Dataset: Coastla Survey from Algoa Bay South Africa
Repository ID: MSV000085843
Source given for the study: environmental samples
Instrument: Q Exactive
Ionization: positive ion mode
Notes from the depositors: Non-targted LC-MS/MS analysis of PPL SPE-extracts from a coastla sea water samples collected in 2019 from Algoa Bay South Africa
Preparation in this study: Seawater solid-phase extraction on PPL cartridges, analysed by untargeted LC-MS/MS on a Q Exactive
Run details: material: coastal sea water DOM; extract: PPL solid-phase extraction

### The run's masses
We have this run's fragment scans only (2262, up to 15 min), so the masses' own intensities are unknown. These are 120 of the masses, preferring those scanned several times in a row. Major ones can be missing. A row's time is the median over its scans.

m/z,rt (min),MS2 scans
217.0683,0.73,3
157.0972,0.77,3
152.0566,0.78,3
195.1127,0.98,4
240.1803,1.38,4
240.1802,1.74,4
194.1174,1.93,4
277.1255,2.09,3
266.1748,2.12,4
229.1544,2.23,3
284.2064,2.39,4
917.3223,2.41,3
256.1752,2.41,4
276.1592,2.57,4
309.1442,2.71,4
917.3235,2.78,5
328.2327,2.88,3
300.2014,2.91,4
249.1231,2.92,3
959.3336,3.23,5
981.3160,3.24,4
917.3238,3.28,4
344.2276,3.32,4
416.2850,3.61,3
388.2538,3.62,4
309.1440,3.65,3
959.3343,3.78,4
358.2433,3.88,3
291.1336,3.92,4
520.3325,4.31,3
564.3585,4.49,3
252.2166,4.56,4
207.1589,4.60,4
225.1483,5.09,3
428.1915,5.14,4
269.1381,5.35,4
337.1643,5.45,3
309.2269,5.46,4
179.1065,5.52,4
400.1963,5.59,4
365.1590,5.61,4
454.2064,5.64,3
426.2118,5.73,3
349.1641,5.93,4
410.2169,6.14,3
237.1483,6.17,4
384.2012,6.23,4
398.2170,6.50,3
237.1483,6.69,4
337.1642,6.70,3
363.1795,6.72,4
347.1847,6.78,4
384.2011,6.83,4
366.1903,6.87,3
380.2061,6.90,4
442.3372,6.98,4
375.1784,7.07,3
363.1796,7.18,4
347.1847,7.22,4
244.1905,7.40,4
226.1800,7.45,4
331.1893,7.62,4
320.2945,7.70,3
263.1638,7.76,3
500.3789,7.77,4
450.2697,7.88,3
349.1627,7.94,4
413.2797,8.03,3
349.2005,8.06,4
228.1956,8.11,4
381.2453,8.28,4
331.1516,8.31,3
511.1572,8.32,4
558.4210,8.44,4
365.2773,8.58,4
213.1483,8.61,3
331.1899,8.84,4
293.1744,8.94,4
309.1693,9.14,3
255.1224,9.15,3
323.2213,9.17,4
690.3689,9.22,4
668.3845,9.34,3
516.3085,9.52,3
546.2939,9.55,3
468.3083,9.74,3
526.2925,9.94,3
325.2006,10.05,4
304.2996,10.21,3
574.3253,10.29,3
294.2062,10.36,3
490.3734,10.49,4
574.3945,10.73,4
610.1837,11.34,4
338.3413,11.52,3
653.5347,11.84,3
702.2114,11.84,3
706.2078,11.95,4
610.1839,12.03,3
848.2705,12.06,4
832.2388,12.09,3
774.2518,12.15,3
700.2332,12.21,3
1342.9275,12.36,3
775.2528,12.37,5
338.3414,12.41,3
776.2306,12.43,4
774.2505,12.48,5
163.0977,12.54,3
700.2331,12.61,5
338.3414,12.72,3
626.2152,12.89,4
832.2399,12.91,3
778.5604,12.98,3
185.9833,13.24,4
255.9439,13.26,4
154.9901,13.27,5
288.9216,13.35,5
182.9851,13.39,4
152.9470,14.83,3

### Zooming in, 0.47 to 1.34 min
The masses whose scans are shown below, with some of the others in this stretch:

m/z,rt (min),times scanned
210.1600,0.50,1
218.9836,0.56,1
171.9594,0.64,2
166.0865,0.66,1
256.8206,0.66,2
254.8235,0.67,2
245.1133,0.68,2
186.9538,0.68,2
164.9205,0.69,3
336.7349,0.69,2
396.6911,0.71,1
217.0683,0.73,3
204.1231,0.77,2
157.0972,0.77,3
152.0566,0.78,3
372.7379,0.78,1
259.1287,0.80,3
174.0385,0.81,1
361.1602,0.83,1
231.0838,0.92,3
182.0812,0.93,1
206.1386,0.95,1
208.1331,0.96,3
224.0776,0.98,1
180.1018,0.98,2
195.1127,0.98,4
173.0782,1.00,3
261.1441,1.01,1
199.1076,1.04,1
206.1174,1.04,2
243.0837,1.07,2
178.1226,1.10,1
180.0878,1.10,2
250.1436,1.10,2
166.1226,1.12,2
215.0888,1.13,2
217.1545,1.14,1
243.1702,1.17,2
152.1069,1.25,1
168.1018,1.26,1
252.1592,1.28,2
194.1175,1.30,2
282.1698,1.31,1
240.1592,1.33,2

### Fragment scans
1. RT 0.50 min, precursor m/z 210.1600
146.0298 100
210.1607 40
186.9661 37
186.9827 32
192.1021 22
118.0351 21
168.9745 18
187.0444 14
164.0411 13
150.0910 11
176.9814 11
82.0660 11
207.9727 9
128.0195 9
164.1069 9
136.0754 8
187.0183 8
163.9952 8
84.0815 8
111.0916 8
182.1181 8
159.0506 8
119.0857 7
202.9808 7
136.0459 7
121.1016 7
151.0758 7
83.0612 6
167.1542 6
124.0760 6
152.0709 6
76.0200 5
Tentative composition C11H20N3O+. Another ion of the same compound would help confirm this. Much of the strong signal is not assigned to this ion.

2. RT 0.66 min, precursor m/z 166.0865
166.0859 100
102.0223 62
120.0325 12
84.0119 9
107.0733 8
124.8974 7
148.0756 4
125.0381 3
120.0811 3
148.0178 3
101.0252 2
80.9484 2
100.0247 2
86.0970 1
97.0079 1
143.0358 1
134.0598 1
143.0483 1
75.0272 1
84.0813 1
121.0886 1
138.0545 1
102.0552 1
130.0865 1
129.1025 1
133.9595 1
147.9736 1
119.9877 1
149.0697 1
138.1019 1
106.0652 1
Tentative composition C9H12NO2+. This scan alone may not settle the call.

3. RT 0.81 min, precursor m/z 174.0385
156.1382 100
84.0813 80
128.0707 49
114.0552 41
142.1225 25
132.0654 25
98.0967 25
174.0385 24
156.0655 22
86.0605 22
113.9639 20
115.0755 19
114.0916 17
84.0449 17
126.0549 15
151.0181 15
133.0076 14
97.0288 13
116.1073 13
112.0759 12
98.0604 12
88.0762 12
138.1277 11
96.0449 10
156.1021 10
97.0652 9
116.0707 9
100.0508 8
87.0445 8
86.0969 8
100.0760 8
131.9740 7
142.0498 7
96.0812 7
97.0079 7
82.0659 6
Composition C5H5N5NaO+; not identified further. Another ion of the same compound would help confirm this.

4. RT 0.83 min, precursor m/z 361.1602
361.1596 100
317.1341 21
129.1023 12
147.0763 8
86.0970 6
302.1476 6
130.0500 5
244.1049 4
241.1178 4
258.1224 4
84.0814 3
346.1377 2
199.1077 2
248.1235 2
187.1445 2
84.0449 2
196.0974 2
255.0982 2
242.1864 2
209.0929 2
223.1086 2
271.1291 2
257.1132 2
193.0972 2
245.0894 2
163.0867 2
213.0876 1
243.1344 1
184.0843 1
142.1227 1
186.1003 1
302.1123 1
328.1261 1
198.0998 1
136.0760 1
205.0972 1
Likely formula C15H24N2O8 ([M+H]+, ion C15H25N2O8+). Likely class: Carboxylic acids and derivatives.
Peak assignments:
  361.1596: C15H25N2O8+ precursor
  346.1377: C14H22N2O8+•
  317.1341: C13H21N2O7+
  302.1476: C13H22N2O6+•
  271.1291: C12H19N2O5+
  258.1224: C11H18N2O5+•
  257.1132: C11H17N2O5+
  255.0982: C11H15N2O5+
  243.1344: C11H19N2O4+
  223.1086: C11H15N2O3+
  213.0876: C9H13N2O4+
  209.0929: C10H13N2O3+
  199.1077: C9H15N2O3+
  196.0974: C10H14NO3+
  193.0972: C10H13N2O2+
  187.1445: C9H19N2O2+
  163.0867: C9H11N2O+
  147.0763: C5H11N2O3+
  142.1227: C8H16NO+
  136.0760: C8H10NO+
  130.0500: C5H8NO3+
  129.1023: C6H13N2O+
  86.0970: C5H12N+
  84.0814: C5H10N+
  84.0449: C4H6NO+
Chance of each structure for C15H24N2O8 [M+H]+:
  COC1=C(NC(C(=O)O)C(C)O)CC(O)(CO)CC1=NC=C(O)CO (in silico) (0.13)
  COC1=C(NCC(C)=O)CC(O)(CO)C(O)C1=NC(C(=O)O)C(C)O (0.05)
  none of these (0.82)

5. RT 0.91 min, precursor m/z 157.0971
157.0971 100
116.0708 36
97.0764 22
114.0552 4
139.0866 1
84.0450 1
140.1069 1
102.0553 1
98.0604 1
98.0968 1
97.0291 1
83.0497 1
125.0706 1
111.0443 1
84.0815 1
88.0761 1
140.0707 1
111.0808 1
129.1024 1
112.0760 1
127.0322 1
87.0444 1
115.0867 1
Composition C7H13N2O2+; not identified further.
Peak assignments:
  157.0971: C7H13N2O2+ precursor
  116.0708: C5H10NO2+
  114.0552: C5H8NO2+
  97.0764: C5H9N2+

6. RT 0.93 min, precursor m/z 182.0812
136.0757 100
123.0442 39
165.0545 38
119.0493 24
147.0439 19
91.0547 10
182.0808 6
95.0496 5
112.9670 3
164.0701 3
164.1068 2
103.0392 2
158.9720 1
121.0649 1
[M+H]+ of Tyrosine (C9H11NO3); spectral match. NC(Cc1ccc(O)cc1)C(=O)O No standard was run, so an isomer is possible. Class: Carboxylic acids and derivatives.
Peak assignments:
  182.0808: C9H12NO3+ precursor
  165.0545: C9H9O3+
  147.0439: C9H7O2+
  136.0757: C8H10NO+
  123.0442: C7H7O2+
  121.0649: C8H9O+
  119.0493: C8H7O+
  95.0496: C6H7O+
  91.0547: C7H7+

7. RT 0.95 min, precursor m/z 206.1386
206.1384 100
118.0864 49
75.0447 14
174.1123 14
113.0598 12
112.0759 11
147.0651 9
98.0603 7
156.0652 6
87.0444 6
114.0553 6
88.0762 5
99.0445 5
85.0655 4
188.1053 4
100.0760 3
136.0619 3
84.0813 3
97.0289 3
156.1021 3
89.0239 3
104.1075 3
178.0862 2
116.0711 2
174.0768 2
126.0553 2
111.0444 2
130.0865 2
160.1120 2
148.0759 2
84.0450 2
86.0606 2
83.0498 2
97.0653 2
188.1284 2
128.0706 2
Composition C9H20NO4+; not identified further.
Peak assignments:
  206.1384: C9H20NO4+ precursor
  174.1123: C8H16NO3+
  156.1021: C8H14NO2+
  147.0651: C6H11O4+
  130.0865: C6H12NO2+
  126.0553: C6H8NO2+
  118.0864: C5H12NO2+
  116.0711: C5H10NO2+
  113.0598: C6H9O2+
  112.0759: C6H10NO+
  111.0444: C6H7O2+
  104.1075: C5H14NO+
  100.0760: C5H10NO+
  99.0445: C5H7O2+
  98.0603: C5H8NO+
  97.0289: C5H5O2+
  89.0239: C3H5O3+
  88.0762: C4H10NO+
  87.0444: C4H7O2+
  86.0606: C4H8NO+
  85.0655: C5H9O+
  84.0813: C5H10N+
  84.0450: C4H6NO+
  83.0498: C5H7O+
  75.0447: C3H7O2+

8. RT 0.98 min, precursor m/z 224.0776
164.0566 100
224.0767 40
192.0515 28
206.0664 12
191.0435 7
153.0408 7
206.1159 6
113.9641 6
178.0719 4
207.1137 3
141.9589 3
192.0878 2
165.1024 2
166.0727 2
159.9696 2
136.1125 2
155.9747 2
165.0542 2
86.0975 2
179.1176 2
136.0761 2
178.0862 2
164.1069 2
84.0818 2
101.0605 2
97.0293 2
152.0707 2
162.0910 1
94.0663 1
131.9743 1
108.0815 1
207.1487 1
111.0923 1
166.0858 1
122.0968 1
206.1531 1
Likely formula C8H9N5O3 ([M+H]+, ion C8H10N5O3+).
Peak assignments:
  224.0767: C8H10N5O3+ precursor
  192.0515: C7H6N5O2+
  164.0566: C6H6N5O+
  153.0408: C5H5N4O2+

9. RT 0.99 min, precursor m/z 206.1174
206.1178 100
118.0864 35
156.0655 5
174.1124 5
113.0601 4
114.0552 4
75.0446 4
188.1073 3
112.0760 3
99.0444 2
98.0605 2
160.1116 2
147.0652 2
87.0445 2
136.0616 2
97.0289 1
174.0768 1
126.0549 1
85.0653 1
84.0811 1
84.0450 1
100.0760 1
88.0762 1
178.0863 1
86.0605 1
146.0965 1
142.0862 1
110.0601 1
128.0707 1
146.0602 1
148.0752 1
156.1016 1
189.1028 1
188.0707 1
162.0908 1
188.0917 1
Composition C12H16NO2+; not identified further.
Peak assignments:
  206.1178: C12H16NO2+ precursor
  188.1073: C12H14NO+
  160.1116: C11H14N+
  126.0549: C6H8NO2+
  118.0864: C5H12NO2+
  114.0552: C5H8NO2+
  113.0601: C6H9O2+
  112.0760: C6H10NO+
  99.0444: C5H7O2+
  98.0605: C5H8NO+
  97.0289: C5H5O2+
  87.0445: C4H7O2+
  85.0653: C5H9O+
  84.0811: C5H10N+
  75.0446: C3H7O2+

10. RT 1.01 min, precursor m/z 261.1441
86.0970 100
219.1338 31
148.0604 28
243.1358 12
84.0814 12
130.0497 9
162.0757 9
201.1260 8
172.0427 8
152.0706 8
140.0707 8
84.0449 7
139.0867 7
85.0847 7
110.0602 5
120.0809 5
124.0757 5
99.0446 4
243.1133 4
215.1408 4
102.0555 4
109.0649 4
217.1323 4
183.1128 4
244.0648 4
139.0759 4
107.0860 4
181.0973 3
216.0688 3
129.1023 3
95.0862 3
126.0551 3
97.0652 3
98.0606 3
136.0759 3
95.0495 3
Likely formula C11H20N2O5 ([M+H]+, ion C11H21N2O5+). Likely class: Carboxylic acids and derivatives.
Peak assignments:
  219.1338: C9H19N2O4+
  162.0757: C6H12NO4+
  152.0706: C8H10NO2+
  148.0604: C5H10NO4+
  140.0707: C7H10NO2+
  139.0867: C7H11N2O+
  130.0497: C5H8NO3+
  124.0757: C7H10NO+
  120.0809: C8H10N+
  110.0602: C6H8NO+
  102.0555: C4H8NO2+
  99.0446: C5H7O2+
  86.0970: C5H12N+
  84.0814: C5H10N+
  84.0449: C4H6NO+

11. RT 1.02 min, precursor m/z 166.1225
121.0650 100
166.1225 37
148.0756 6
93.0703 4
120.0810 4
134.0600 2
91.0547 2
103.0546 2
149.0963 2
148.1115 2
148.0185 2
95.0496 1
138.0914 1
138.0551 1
Composition C10H16NO+; not identified further.
Peak assignments:
  166.1225: C10H16NO+ precursor
  121.0650: C8H9O+
  93.0703: C7H9+

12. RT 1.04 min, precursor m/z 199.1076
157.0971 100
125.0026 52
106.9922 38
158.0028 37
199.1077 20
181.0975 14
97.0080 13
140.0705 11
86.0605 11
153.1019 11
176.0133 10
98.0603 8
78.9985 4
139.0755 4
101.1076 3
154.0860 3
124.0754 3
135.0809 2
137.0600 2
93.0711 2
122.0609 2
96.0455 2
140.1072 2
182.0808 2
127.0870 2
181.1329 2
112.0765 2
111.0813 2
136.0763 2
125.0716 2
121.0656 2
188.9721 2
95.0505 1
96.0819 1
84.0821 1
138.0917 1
Composition C9H15N2O3+; not identified further. Another ion of the same compound would help confirm this.

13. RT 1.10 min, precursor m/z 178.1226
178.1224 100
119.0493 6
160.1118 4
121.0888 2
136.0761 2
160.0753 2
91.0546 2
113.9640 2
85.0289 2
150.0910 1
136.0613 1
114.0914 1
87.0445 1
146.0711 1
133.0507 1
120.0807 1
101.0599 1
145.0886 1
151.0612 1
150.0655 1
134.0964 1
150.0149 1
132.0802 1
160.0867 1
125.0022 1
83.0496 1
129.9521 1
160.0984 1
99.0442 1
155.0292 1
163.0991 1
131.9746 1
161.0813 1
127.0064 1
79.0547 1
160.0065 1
Composition C11H16NO+; not identified further.
Peak assignments:
  178.1224: C11H16NO+ precursor
  163.0991: C10H13NO+•
  160.1118: C11H14N+
  150.0910: C9H12NO+
  145.0886: C10H11N+•
  136.0761: C8H10NO+
  134.0964: C9H12N+
  132.0802: C9H10N+
  121.0888: C8H11N+•
  120.0807: C8H10N+
  119.0493: C8H7O+
  114.0914: C6H12NO+
  91.0546: C7H7+
  83.0496: C5H7O+
  79.0547: C6H7+

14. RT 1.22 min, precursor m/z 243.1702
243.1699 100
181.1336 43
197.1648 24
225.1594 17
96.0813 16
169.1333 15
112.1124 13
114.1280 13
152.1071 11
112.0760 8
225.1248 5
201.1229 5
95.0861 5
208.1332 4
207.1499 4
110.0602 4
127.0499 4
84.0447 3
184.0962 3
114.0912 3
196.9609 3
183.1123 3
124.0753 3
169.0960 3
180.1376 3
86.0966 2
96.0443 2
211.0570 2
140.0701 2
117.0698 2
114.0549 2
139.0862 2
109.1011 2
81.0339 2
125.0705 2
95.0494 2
Composition C12H23N2O3+; not identified further.
Peak assignments:
  243.1699: C12H23N2O3+ precursor
  225.1594: C12H21N2O2+
  208.1332: C12H18NO2+
  207.1499: C12H19N2O+
  197.1648: C11H21N2O+
  181.1336: C10H17N2O+
  169.1333: C9H17N2O+
  152.1071: C9H14NO+
  140.0701: C7H10NO2+
  139.0862: C7H11N2O+
  127.0499: C5H7N2O2+
  125.0705: C6H9N2O+
  124.0753: C7H10NO+
  117.0698: C9H9+
  114.1280: C7H16N+
  114.0912: C6H12NO+
  114.0549: C5H8NO2+
  112.1124: C7H14N+
  112.0760: C6H10NO+
  110.0602: C6H8NO+
  109.1011: C8H13+
  96.0813: C6H10N+
  96.0443: C5H6NO+
  95.0861: C7H11+
  95.0494: C6H7O+
  86.0966: C5H12N+
  84.0447: C4H6NO+
  81.0339: C5H5O+

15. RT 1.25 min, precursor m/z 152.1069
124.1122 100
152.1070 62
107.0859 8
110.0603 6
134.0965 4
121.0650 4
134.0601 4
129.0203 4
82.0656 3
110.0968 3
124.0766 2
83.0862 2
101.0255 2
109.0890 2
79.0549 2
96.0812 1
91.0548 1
Composition C9H14NO+; not identified further.
Peak assignments:
  152.1070: C9H14NO+ precursor
  134.0965: C9H12N+
  124.1122: C8H14N+
  121.0650: C8H9O+
  110.0603: C6H8NO+
  107.0859: C8H11+

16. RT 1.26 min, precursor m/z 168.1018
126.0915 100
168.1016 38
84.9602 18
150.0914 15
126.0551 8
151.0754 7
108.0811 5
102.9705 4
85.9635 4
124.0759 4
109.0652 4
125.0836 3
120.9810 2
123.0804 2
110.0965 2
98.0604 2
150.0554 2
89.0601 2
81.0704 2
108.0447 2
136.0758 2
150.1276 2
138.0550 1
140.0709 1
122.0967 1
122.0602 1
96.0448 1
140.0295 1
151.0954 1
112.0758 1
Likely formula C9H13NO2 ([M+H]+, ion C9H14NO2+).
Peak assignments:
  168.1016: C9H14NO2+ precursor
  151.0754: C9H11O2+
  150.0914: C9H12NO+
  126.0915: C7H12NO+
  126.0551: C6H8NO2+
  108.0811: C7H10N+

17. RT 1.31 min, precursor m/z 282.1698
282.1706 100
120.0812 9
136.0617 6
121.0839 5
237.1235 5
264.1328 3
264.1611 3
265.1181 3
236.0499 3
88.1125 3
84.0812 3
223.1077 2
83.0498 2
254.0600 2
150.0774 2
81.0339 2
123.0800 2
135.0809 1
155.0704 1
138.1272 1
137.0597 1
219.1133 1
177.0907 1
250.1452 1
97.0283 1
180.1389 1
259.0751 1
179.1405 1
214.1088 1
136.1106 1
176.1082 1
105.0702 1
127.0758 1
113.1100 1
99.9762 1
Composition C15H24NO4+; not identified further.
Peak assignments:
  282.1706: C15H24NO4+ precursor
  264.1611: C15H22NO3+
  250.1452: C14H20NO3+
  214.1088: C10H16NO4+
  180.1389: C11H18NO+
  177.0907: C11H13O2+
  176.1082: C11H14NO+
  155.0704: C8H11O3+
  150.0774: C5H12NO4+
  138.1272: C9H16N+
  137.0597: C8H9O2+
  136.0617: C4H10NO4+
  135.0809: C9H11O+
  127.0758: C7H11O2+
  123.0800: C8H11O+
  120.0812: C8H10N+
  105.0702: C8H9+
  97.0283: C5H5O2+
  88.1125: C5H14N+
  84.0812: C5H10N+
  83.0498: C5H7O+
  81.0339: C5H5O+

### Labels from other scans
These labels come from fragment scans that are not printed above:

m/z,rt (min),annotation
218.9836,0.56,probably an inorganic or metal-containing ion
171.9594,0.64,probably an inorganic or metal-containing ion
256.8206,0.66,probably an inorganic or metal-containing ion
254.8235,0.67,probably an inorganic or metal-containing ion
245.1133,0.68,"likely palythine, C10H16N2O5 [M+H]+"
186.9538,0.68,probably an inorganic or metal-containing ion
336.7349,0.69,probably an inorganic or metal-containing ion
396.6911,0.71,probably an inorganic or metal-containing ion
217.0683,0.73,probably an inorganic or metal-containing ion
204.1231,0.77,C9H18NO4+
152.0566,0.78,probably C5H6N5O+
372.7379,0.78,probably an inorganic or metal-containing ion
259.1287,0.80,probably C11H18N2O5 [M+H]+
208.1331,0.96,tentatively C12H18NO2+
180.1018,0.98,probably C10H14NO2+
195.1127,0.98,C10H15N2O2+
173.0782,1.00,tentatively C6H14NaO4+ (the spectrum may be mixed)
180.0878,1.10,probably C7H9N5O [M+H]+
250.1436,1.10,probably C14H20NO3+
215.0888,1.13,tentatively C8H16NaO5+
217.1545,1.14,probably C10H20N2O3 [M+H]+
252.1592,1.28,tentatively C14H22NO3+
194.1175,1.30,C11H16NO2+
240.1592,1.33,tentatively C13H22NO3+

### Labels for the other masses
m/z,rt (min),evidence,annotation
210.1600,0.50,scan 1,tentatively C11H20N3O+ (the spectrum may be mixed)
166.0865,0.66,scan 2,tentatively C9H12NO2+
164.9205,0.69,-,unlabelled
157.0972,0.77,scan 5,C7H13N2O2+
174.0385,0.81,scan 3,probably C5H5N5NaO+
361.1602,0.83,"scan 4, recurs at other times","probably C15H24N2O8 [M+H]+ (perhaps background, or a peak's tail)"
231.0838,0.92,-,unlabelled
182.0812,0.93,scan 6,"putatively Tyrosine, C9H11NO3 [M+H]+"
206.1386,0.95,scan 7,C9H20NO4+
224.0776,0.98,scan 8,probably C8H9N5O3 [M+H]+
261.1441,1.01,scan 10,probably C11H20N2O5 [M+H]+
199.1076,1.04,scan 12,probably C9H15N2O3+
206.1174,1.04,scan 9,C12H16NO2+
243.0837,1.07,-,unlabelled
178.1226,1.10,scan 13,C11H16NO+
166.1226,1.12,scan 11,C10H16NO+
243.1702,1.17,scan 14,C12H23N2O3+
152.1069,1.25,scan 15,C9H14NO+
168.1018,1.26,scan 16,probably C9H13NO2 [M+H]+
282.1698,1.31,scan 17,C15H24NO4+